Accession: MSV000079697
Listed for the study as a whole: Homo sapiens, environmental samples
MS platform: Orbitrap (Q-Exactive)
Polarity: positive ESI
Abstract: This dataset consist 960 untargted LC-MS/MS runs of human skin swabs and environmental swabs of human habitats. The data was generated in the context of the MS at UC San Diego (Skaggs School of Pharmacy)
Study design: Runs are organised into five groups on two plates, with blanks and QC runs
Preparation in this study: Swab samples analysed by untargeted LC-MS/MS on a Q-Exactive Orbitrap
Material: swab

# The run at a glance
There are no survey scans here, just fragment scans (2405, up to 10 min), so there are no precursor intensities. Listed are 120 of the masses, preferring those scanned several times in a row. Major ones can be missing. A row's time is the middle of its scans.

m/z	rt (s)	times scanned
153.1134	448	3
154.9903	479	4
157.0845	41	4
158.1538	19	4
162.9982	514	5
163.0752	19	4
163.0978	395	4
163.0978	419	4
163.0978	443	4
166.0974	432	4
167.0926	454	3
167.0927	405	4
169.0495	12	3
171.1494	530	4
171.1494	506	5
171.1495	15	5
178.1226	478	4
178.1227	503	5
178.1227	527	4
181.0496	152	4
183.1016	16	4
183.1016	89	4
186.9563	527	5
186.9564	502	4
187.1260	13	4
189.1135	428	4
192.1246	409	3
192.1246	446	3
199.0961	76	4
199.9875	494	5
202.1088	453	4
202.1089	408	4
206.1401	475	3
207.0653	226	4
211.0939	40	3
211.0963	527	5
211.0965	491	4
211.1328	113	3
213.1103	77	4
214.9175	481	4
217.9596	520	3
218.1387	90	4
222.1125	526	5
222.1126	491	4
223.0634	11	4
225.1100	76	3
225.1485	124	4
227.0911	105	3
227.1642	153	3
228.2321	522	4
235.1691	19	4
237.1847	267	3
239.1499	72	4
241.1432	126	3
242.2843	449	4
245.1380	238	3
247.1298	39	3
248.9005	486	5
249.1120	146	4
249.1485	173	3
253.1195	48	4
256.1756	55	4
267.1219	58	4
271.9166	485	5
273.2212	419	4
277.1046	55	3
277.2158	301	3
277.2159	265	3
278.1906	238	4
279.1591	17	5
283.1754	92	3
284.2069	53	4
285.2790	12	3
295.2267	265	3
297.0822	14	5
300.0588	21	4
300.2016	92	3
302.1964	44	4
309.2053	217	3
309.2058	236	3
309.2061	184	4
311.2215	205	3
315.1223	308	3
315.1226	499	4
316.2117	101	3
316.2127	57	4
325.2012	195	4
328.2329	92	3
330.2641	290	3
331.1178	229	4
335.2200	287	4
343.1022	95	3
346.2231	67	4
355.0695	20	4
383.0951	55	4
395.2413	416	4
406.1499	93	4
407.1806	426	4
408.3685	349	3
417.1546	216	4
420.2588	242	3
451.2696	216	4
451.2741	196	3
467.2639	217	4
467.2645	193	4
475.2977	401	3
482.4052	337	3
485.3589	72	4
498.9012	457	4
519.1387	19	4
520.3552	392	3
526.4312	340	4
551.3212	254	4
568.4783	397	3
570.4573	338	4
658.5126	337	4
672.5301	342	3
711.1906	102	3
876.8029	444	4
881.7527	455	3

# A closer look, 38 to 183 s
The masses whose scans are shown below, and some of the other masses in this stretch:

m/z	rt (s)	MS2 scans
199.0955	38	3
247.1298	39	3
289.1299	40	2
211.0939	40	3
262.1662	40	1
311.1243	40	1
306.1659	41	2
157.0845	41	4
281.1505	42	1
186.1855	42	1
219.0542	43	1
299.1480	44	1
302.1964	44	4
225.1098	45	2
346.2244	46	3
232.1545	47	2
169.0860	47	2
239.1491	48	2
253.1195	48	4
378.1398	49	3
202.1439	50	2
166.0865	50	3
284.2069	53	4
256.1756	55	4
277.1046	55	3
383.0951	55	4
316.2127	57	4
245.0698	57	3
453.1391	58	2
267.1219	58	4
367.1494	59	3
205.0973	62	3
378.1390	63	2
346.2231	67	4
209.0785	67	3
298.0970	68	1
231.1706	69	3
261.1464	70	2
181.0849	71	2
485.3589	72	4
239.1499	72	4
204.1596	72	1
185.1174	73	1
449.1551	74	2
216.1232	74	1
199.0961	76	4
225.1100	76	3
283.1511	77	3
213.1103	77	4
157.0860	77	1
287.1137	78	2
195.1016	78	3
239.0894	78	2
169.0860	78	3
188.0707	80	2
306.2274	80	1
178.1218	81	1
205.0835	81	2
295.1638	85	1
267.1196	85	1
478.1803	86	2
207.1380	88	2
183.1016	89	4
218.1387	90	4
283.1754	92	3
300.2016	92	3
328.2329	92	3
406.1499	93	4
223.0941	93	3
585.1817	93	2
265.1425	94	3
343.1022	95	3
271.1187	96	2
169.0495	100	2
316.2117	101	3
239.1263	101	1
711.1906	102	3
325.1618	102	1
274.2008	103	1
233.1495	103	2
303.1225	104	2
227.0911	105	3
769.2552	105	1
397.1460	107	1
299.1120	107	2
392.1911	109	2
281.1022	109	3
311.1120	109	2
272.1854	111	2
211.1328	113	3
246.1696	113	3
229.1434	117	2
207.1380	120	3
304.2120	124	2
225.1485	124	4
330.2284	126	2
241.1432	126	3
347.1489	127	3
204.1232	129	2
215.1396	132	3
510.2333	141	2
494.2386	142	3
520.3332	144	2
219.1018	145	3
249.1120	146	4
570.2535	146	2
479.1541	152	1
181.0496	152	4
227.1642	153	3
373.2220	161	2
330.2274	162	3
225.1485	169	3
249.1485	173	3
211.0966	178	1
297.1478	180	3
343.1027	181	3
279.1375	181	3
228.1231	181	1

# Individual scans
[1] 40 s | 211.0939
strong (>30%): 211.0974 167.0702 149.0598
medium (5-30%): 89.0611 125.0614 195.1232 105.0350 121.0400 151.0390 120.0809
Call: Fragments with one fitting formula: 120.0809 C8H10N+. No confident formula. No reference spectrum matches.

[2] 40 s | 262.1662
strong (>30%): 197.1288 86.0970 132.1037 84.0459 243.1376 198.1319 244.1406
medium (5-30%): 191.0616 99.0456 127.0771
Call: Ion formula probably C12H24NO5+. This scan alone may not settle the call. Much of the strong signal is not assigned to this ion.

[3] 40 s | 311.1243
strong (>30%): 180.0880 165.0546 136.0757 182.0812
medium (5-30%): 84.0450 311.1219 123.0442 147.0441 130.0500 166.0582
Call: Glutamyltyrosine, NC(CCC(=O)NC(Cc1ccc(O)cc1)C(=O)O)C(=O)O; C14H18N2O6, [M+H]+. No standard was run. Confidence 0.91. Class: Carboxylic acids and derivatives.
Peaks: m/z 84.0450 C4H6NO+; m/z 123.0442 C7H7O2+; m/z 130.0500 C5H8NO3+ (*C(=O)CCC(N)C(=O)O); m/z 136.0757 C8H10NO+ tyrosine immonium; m/z 147.0441 C9H7O2+; m/z 165.0546 C9H9O3+ (*C(Cc1ccc(O)cc1)C(=O)O); m/z 182.0812 C9H12NO3+ (*NC(Cc1ccc(O)cc1)C(=O)O); m/z 311.1219 precursor
Possible structures for C14H18N2O6 [M+H]+ (probability): Glutamyltyrosine, NC(CCC(=O)NC(Cc1ccc(O)cc1)C(=O)O)C(=O)O (0.91); none of these (0.09)

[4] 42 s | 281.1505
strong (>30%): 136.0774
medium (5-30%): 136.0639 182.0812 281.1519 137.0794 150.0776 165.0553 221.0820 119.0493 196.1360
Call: C14H21N2O4+; most likely C14H20N2O4 as [M+H]+. No structure assigned. Much of the strong signal is not assigned to this ion.

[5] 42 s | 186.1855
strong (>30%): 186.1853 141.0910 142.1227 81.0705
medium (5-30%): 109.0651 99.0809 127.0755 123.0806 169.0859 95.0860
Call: Likely inorganic or metal-containing ion. This scan alone may not settle the call. Confidence 0.78.

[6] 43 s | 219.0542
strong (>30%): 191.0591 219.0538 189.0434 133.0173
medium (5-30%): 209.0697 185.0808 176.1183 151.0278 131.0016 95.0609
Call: Reads as iron adduct ion (FeC5H15N4O2+). This scan alone may not settle the call. Confidence 0.87.

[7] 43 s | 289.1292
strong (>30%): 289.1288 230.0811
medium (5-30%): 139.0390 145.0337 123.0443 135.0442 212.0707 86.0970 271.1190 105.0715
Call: Ion formula probably C14H17N4O3+. Confidence 0.77.
Peaks: m/z 86.0970 C5H12N+; m/z 123.0443 C7H7O2+; m/z 135.0442 C8H7O2+; m/z 139.0390 C7H7O3+; m/z 212.0707 C13H10NO2+ loss of CH7N3O; m/z 230.0811 C13H12NO3+ loss of CH5N3; m/z 271.1190 C14H15N4O2+ loss of H2O; m/z 289.1288 precursor

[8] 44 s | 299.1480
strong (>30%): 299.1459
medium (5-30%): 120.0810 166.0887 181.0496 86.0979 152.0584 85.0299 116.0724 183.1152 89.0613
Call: Fragments with one fitting formula: 120.0810 C8H10N+. Commonly read as 120.0810 (phenylalanine immonium), though other structures fit. No confident formula. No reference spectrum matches.

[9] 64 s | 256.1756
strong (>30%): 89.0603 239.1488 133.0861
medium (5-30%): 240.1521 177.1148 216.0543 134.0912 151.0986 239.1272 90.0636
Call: Ion formula C10H26NO6+; adduct and structure open. Another ion of the same compound would help confirm this. Confidence 0.98.
Peaks: m/z 89.0603 C4H9O2+; m/z 133.0861 C6H13O3+; m/z 239.1488 C10H23O6+ loss of NH3

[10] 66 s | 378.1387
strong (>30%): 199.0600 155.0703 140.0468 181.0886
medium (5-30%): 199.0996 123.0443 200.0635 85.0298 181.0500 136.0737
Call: Ion formula C15H24NO10+; adduct and structure open. Confidence 1.00.
Peaks: m/z 123.0443 C7H7O2+; m/z 140.0468 C7H8O3+•; m/z 155.0703 C8H11O3+; m/z 181.0500 C9H9O4+; m/z 181.0886 C13H11N+•; m/z 199.0600 C9H11O5+; m/z 199.0996 C13H13NO+•

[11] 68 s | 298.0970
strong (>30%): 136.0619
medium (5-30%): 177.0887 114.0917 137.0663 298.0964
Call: 5'-methylthioadenosine, CSCC1OC(n2cnc3c(N)ncnc32)C(O)C1O; C11H15N5O3S, [M+H]+. No standard was run. Confidence 0.92.
Peaks: m/z 114.0917 C6H12NO+; m/z 136.0619 C5H6N5+ protonated adenine; m/z 298.0964 precursor
Possible structures for C11H15N5O3S [M+H]+ (probability): 5'-methylthioadenosine, CSCC1OC(n2cnc3c(N)ncnc32)C(O)C1O (0.92); none of these (0.08)

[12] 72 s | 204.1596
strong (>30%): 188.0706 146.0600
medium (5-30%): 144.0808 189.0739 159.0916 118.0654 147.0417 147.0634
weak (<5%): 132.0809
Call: Ion formula probably C10H22NO3+. This scan alone may not settle the call. Much of the strong signal is not assigned to this ion.

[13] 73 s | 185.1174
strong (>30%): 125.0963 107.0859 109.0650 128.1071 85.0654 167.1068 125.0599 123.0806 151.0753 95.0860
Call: C10H17O3+; most likely C10H16O3 as [M+H]+. No structure assigned. Confidence 0.89.
Peaks: m/z 85.0654 C5H9O+; m/z 95.0860 C7H11+ loss of C3H6O3; m/z 107.0859 C8H11+ loss of C2H6O3; m/z 109.0650 C7H9O+ loss of C3H8O2; m/z 125.0599 C7H9O2+ loss of C3H8O; m/z 151.0753 C9H11O2+; m/z 167.1068 C10H15O2+ loss of H2O
Possible structures for C10H16O3 [M+H]+ (probability): 3-isopropenyl-6-oxoheptanoic acid, C=C(C)C(CCC(C)=O)CC(=O)O (0.14); none of these (0.86)

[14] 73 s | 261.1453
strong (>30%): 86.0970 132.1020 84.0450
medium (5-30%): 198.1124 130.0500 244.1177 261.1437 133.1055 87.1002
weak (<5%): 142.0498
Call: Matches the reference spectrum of gamma-Glutamylleucine. Formula C11H20N2O5, ion [M+H]+, structure CC(C)CC(NC(=O)CCC(N)C(=O)O)C(=O)O. Stereochemistry is not determined.
Peaks: m/z 84.0450 C4H6NO+; m/z 86.0970 C5H12N+; m/z 130.0500 C5H8NO3+; m/z 132.1020 C6H14NO2+; m/z 142.0498 C6H8NO3+; m/z 198.1124 C10H16NO3+ loss of CH5NO2; m/z 244.1177 C11H18NO5+ loss of NH3; m/z 261.1437 precursor

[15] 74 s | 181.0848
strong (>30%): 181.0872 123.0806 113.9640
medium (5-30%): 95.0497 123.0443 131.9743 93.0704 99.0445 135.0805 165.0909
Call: Fragments with one fitting formula: 123.0443 C7H7O2+, 99.0445 C5H7O2+, 95.0497 C6H7O+, 93.0704 C7H9+. No confident formula. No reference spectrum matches.

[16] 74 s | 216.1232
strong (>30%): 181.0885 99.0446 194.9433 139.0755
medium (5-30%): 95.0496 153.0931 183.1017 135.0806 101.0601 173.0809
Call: C10H18NO4+; most likely C10H14O4 as [M+NH4]+. No structure assigned. Confidence 0.98.
Peaks: m/z 95.0496 C6H7O+; m/z 99.0446 C5H7O2+; m/z 101.0601 C5H9O2+; m/z 139.0755 C8H11O2+ loss of C2H7NO2; m/z 173.0809 C8H13O4+ loss of C2H5N
Possible structures for C10H14O4 [M+NH4]+ (probability): 1-(2-methyl-5-oxooxolan-2-yl)pentane-1,4-dione, CC(=O)CCC(=O)C1(C)CCC(=O)O1 (0.11); CC1C2OC3(C)CC(=O)C1CC3(O)O2 (0.05); none of these (0.84)

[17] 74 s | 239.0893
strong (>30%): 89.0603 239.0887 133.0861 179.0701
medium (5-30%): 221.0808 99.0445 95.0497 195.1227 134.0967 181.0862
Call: C10H16NaO5+; most likely C10H16O5 as [M+Na]+. No structure assigned. This scan alone may not settle the call. Confidence 0.87.
Peaks: m/z 89.0603 C4H9O2+; m/z 95.0497 C6H7O+; m/z 99.0445 C5H7O2+; m/z 133.0861 C6H13O3+; m/z 179.0701 C10H11O3+; m/z 181.0862 C10H13O3+; m/z 239.0887 precursor

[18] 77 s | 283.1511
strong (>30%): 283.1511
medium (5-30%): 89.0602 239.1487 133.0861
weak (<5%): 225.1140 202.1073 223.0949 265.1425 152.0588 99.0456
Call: Ion formula probably C13H24NaO5+. This scan alone may not settle the call.

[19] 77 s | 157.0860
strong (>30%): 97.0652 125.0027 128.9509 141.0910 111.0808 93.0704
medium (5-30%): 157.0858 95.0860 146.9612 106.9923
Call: C8H13O3+; most likely C8H12O3 as [M+H]+. No structure assigned.

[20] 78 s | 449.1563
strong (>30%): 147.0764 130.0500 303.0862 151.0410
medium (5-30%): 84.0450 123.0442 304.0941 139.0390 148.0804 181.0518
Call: C21H25N2O9+; most likely C21H24N2O9 as [M+H]+. No structure assigned. Confidence 0.88.
Peaks: m/z 84.0450 C4H6NO+; m/z 123.0442 C7H7O2+; m/z 130.0500 C5H8NO3+; m/z 139.0390 C7H7O3+; m/z 147.0764 C5H11N2O3+; m/z 303.0862 C16H15O6+
Possible structures for C21H24N2O9 [M+H]+ (probability): NC(=O)CCC(NCc1c(O)cc(O)c2c1OC(c1ccc(O)c(O)c1)C(O)C2)C(=O)O (in silico) (0.15); none of these (0.85)

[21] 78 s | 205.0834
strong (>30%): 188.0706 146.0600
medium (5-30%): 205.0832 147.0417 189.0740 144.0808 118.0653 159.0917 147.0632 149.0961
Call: Ion formula probably C10H14NaO3+. Much of the strong signal is not assigned to this ion.

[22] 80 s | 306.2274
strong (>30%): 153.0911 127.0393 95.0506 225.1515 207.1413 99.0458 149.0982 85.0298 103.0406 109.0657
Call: Ion formula probably C15H32NO5+. The call may need more than this one scan.

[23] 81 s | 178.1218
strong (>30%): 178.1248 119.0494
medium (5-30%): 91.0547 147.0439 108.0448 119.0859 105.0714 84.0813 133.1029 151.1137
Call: Losses from the precursor: C3H9N to 119.0494. Fragments with one fitting formula: 119.0859 C9H11+, 108.0448 C6H6NO+, 91.0547 C7H7+, 84.0813 C5H10N+. Commonly read as 91.0547 (benzyl or tropylium), though other structures fit. No confident formula. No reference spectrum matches.

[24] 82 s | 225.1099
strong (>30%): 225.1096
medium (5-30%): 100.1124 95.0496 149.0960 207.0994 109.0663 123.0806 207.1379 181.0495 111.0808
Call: Ion formula probably C10H18NaO4+. Confidence 0.74.
Peaks: m/z 95.0496 C6H7O+; m/z 111.0808 C7H11O+; m/z 149.0960 C10H13O+; m/z 207.0994 C10H16NaO3+ loss of H2O; m/z 225.1096 precursor

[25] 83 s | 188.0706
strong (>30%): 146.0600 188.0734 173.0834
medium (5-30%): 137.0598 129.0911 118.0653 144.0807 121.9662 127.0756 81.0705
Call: Ion formula C11H10NO2+; adduct and structure open.

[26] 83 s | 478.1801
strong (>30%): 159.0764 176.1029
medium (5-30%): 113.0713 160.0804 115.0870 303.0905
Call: Fragments with one fitting formula: 159.0764 C6H11N2O3+, 115.0870 C5H11N2O+, 113.0713 C5H9N2O+. No confident formula. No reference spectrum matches.

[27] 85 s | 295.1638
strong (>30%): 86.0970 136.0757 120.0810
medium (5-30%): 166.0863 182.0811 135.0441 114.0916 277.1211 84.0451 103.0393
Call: C15H23N2O4+; most likely C15H22N2O4 as [M+H]+. No structure assigned. Confidence 0.94.
Peaks: m/z 84.0451 C4H6NO+; m/z 86.0970 C5H12N+; m/z 103.0393 C4H7O3+; m/z 114.0916 C6H12NO+; m/z 120.0810 C8H10N+; m/z 135.0441 C8H7O2+; m/z 136.0757 C8H10NO+; m/z 166.0863 C9H12NO2+; m/z 182.0811 C9H12NO3+
Possible structures for C15H22N2O4 [M+H]+ (probability): H-Leu-Tyr-OH, CC(C)CC(N)C(=O)NC(Cc1ccc(O)cc1)C(=O)O (0.19); Ile-Tyr, CCC(C)C(N)C(=O)NC(Cc1ccc(O)cc1)C(=O)O (0.06); none of these (0.75)

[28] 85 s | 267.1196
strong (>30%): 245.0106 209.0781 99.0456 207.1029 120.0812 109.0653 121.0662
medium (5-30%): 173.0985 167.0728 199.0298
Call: Fragments with one fitting formula: 109.0653 C7H9O+. No confident formula. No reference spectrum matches.

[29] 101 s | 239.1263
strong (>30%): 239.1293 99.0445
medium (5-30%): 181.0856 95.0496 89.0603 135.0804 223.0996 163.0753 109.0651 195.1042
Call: Fragments with one fitting formula: 109.0651 C7H9O+, 99.0445 C5H7O2+, 95.0496 C6H7O+, 89.0603 C4H9O2+. Commonly read as 89.0603 (polyethylene glycol unit), though other structures fit. No confident formula. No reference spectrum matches.

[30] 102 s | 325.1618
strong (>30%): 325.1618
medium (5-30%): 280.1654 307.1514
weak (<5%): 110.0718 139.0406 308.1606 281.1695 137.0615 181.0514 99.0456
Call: C15H26NaO6+; most likely C15H26O6 as [M+Na]+. No structure assigned. This scan alone may not settle the call. Confidence 0.75.
Peaks: m/z 307.1514 C15H24NaO5+ loss of H2O; m/z 325.1618 precursor

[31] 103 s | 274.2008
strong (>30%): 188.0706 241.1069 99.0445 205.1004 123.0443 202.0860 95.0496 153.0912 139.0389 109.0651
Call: Ion formula probably C14H28NO4+. This scan alone may not settle the call. Much of the strong signal is not assigned to this ion.

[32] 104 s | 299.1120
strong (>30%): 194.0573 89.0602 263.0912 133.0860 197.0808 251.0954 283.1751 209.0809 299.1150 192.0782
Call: Losses from the precursor: 2 H2O to 263.0912. Fragments with one fitting formula: 133.0860 C6H13O3+, 89.0602 C4H9O2+. Commonly read as 133.0860 (polyethylene glycol unit), 89.0602 (polyethylene glycol unit), though other structures fit. No confident formula. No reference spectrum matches.

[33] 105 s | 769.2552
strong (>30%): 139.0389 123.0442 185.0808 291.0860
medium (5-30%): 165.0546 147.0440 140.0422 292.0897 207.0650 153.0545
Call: Ion formula probably C35H45O19+. Confidence 0.67.
Peaks: m/z 123.0442 C7H7O2+; m/z 139.0389 C7H7O3+; m/z 147.0440 C9H7O2+; m/z 153.0545 C8H9O3+; m/z 165.0546 C9H9O3+; m/z 185.0808 C9H13O4+; m/z 207.0650 C11H11O4+; m/z 291.0860 C15H15O6+

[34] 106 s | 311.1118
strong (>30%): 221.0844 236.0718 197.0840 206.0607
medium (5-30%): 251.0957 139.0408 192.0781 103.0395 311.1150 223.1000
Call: Ion formula probably C15H19O7+. This scan alone may not settle the call. Much of the strong signal is not assigned to this ion.

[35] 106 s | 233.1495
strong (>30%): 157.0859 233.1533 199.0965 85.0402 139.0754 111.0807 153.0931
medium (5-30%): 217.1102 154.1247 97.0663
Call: Fragments with one fitting formula: 157.0859 C8H13O3+, 111.0807 C7H11O+, 85.0402 C3H5N2O+. Tentative formulas, best first: C10H21N2O4+, score 0.15. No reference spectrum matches.

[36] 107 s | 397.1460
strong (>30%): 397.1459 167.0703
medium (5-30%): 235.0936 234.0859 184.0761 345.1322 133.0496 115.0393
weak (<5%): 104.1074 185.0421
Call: C17H26NaO9+; most likely C17H26O9 as [M+Na]+. No structure assigned. Confidence 0.75.
Peaks: m/z 115.0393 C5H7O3+; m/z 133.0496 C5H9O4+; m/z 167.0703 C9H11O3+; m/z 185.0421 C6H10NaO5+; m/z 234.0859 C11H15NaO4+•; m/z 235.0936 C11H16NaO4+; m/z 397.1459 precursor
Possible structures for C17H26O9 [M+Na]+ (probability): Dihydrosyringin, COc1cc(CCCO)cc(OC)c1OC1OC(CO)C(O)C(O)C1O (0.25); none of these (0.75)

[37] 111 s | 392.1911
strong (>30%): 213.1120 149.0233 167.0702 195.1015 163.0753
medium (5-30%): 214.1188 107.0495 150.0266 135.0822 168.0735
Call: Comes out with scan 36, and the two masses fit one molecule, C17H26O9, as [M+Na]+ there and [M+NH4]+ here. Tentatively Dihydrosyringin, COc1cc(CCCO)cc(OC)c1OC1OC(CO)C(O)C(O)C1O or a related isomer (C17H26O9, [M+NH4]+). Confidence 0.62.
Peaks: m/z 107.0495 C7H7O+; m/z 149.0233 C8H5O3+; m/z 163.0753 C10H11O2+; m/z 167.0702 C9H11O3+; m/z 195.1015 C11H15O3+; m/z 213.1120 C11H17O4+

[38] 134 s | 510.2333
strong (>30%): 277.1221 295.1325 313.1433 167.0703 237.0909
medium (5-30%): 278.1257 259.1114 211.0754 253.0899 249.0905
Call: C25H36NO10+; most likely C25H32O10 as [M+NH4]+. No structure assigned. Confidence 0.97.
Peaks: m/z 167.0703 C9H11O3+; m/z 211.0754 C14H11O2+; m/z 237.0909 C16H13O2+; m/z 249.0905 C17H13O2+; m/z 253.0899 C19H11N+•; m/z 259.1114 C19H15O+; m/z 277.1221 C19H17O2+; m/z 313.1433 C19H21O4+

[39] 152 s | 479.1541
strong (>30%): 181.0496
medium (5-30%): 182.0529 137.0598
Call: Ion formula C23H27O11+; adduct and structure open. Confidence 1.00.
Peaks: m/z 137.0598 C8H9O2+; m/z 181.0496 C9H9O4+
Possible structures (probability): COc1cc(C(=O)OCC2OC(Oc3ccc(C(C)=O)cc3)C(O)C(O)C2O)cc(OC)c1O as [M+H]+ (in silico) (0.06); COc1cc(CO)ccc1OC1OC(COC(=O)c2cc(OC)c(O)c(OC)c2)C(O)C(O)C1O as [M+H-H2O]+ (0.05); none of these (0.89)

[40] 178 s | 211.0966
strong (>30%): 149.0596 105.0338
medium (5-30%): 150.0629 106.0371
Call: Likely 2-(2-Hydroxyethoxy)ethyl benzoate, O=C(OCCOCCO)c1ccccc1 (C11H14O4, [M+H]+). Confidence 0.76.
Peaks: m/z 105.0338 C7H5O+ benzoyl; m/z 149.0596 C9H9O2+ (*CCOC(=O)c1ccccc1)
Possible structures for C11H14O4 [M+H]+ (probability): 2-(2-Hydroxyethoxy)ethyl benzoate, O=C(OCCOCCO)c1ccccc1 (0.76); none of these (0.24)

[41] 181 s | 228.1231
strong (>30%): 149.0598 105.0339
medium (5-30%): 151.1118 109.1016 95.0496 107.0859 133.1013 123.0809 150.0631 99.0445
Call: Appears at about the same time as scan 40, and the two masses fit one molecule, C11H14O4, as [M+H]+ there and [M+NH4]+ here. That would make the ion C11H18NO4+.
Peaks: m/z 95.0496 C6H7O+; m/z 99.0445 C5H7O2+; m/z 105.0339 C7H5O+; m/z 107.0859 C8H11+; m/z 109.1016 C8H13+; m/z 133.1013 C10H13+ loss of CH5NO4; m/z 149.0598 C9H9O2+; m/z 151.1118 C10H15O+ loss of CH3NO3

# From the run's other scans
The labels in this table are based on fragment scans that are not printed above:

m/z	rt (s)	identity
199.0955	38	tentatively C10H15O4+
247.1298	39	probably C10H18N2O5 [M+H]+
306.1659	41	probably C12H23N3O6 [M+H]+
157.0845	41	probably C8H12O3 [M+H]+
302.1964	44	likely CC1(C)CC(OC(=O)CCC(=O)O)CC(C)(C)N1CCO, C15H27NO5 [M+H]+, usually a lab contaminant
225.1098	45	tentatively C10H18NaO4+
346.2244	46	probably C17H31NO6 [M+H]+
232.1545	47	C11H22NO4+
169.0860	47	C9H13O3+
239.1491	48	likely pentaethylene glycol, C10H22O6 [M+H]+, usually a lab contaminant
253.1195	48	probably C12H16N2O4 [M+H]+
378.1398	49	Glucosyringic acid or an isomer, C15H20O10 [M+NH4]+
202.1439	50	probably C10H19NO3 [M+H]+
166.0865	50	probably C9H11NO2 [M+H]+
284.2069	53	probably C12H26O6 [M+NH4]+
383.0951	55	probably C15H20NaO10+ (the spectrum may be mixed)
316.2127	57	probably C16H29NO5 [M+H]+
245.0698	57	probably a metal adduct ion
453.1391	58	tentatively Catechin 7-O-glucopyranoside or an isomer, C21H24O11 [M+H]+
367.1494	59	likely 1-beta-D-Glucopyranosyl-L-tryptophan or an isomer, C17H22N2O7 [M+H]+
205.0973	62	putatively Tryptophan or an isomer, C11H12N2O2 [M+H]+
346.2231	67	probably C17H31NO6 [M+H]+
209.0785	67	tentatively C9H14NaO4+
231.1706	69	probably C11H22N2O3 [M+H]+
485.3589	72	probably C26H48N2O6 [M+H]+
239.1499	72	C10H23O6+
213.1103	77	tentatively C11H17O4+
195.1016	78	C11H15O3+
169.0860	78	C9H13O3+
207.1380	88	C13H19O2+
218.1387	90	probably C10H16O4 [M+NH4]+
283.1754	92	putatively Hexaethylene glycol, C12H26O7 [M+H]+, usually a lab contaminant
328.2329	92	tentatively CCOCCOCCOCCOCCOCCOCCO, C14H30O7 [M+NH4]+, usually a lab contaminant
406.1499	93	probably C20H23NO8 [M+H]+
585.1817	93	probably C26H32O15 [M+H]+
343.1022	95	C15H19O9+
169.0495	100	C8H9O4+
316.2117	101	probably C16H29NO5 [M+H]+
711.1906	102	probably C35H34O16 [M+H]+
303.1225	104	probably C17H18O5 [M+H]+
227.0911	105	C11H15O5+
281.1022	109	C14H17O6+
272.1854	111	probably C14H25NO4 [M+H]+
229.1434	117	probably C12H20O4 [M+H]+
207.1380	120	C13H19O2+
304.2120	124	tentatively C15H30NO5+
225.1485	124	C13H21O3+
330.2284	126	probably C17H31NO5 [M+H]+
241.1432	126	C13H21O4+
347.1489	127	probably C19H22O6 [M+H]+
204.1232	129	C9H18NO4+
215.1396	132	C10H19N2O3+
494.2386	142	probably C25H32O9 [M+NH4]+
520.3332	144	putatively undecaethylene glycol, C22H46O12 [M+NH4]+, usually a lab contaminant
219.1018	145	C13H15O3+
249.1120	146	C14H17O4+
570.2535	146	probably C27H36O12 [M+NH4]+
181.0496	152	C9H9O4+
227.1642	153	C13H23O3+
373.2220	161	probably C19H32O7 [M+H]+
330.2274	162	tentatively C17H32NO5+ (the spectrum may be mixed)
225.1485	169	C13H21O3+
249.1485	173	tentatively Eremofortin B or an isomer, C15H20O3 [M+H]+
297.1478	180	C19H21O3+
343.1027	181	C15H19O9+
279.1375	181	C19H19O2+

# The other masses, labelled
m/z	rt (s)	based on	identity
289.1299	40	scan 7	tentatively C14H17N4O3+
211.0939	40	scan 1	unlabelled
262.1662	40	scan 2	tentatively C12H24NO5+ (the spectrum may be mixed)
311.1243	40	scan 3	Glutamyltyrosine, C14H18N2O6 [M+H]+
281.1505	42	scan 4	probably C14H20N2O4 [M+H]+ (the spectrum may be mixed)
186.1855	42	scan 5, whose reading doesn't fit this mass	unlabelled
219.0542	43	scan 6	probably an iron adduct ion
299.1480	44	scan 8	unlabelled
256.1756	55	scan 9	probably C10H26NO6+
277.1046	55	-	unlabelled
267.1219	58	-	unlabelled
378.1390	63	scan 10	C15H24NO10+
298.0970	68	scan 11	5'-methylthioadenosine, C11H15N5O3S [M+H]+
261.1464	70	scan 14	putatively gamma-Glutamylleucine or an isomer, C11H20N2O5 [M+H]+
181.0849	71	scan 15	unlabelled
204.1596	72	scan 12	tentatively C10H22NO3+ (the spectrum may be mixed)
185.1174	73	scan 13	probably C10H16O3 [M+H]+
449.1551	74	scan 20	probably C21H24N2O9 [M+H]+
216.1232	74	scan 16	probably C10H14O4 [M+NH4]+
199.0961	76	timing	probably [M+H]+ of the molecule that gives 216.1232 (C10H14O4)
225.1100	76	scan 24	tentatively C10H18NaO4+
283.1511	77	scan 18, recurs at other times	tentatively C13H24NaO5+ (perhaps background, or a peak's tail)
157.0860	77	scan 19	probably C8H12O3 [M+H]+
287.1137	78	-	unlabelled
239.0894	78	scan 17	probably C10H16O5 [M+Na]+
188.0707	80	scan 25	probably C11H10NO2+
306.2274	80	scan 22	tentatively C15H32NO5+
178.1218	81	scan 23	unlabelled
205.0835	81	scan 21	tentatively C10H14NaO3+ (the spectrum may be mixed)
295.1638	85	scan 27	probably C15H22N2O4 [M+H]+
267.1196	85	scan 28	unlabelled
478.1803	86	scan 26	unlabelled
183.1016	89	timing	probably [M+H-H2O]+ of the molecule that gives 218.1387 (C10H16O4)
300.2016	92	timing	probably [M+NH4]+ of the molecule that gives 283.1754 (putatively Hexaethylene glycol), usually a lab contaminant
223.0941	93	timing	probably [M+Na]+ of the molecule that gives 218.1387 (C10H16O4)
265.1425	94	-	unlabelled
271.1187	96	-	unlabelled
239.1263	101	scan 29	unlabelled
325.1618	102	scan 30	probably C15H26O6 [M+Na]+
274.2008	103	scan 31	tentatively C14H28NO4+ (the spectrum may be mixed)
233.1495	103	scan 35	unlabelled
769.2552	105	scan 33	tentatively C35H45O19+
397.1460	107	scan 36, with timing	probably [M+Na]+ of the molecule that gives 392.1911 (tentatively Dihydrosyringin or an isomer)
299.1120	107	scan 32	unlabelled
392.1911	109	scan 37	tentatively Dihydrosyringin or an isomer, C17H26O9 [M+NH4]+
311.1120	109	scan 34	tentatively C15H19O7+ (the spectrum may be mixed)
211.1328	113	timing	probably [M+H-H2O]+ of the molecule that gives 229.1434 (C12H20O4)
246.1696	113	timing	probably [M+NH4]+ of the molecule that gives 229.1434 (C12H20O4)
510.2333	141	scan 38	probably C25H32O10 [M+NH4]+
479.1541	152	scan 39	C23H27O11+
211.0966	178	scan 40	likely 2-(2-Hydroxyethoxy)ethyl benzoate, C11H14O4 [M+H]+, usually a lab contaminant
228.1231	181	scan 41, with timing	probably [M+NH4]+ of the molecule that gives 211.0966 (likely 2-(2-Hydroxyethoxy)ethyl benzoate), usually a lab contaminant

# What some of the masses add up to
- At 74 s, 2 masses probably come from one molecule, C10H14O4: 216.1232 [M+NH4]+ and 199.0961 [M+H]+.
- At 90 s, 3 masses probably come from one molecule, C10H16O4: 218.1387 [M+NH4]+, 223.0941 [M+Na]+ and 183.1016 [M+H-H2O]+.
- At 92 s, 2 masses probably come from one molecule, putatively Hexaethylene glycol (C12H26O7), usually a lab contaminant: 283.1754 [M+H]+ and 300.2016 [M+NH4]+.
- At 109 s, 2 masses probably come from one molecule, tentatively Dihydrosyringin or an isomer (C17H26O9): 392.1911 [M+NH4]+ and 397.1460 [M+Na]+.
- At 117 s, 3 masses probably come from one molecule, C12H20O4: 229.1434 [M+H]+, 246.1696 [M+NH4]+ and 211.1328 [M+H-H2O]+.
- At 178 s, 2 masses probably come from one molecule, likely 2-(2-Hydroxyethoxy)ethyl benzoate (C11H14O4), usually a lab contaminant: 211.0966 [M+H]+ and 228.1231 [M+NH4]+.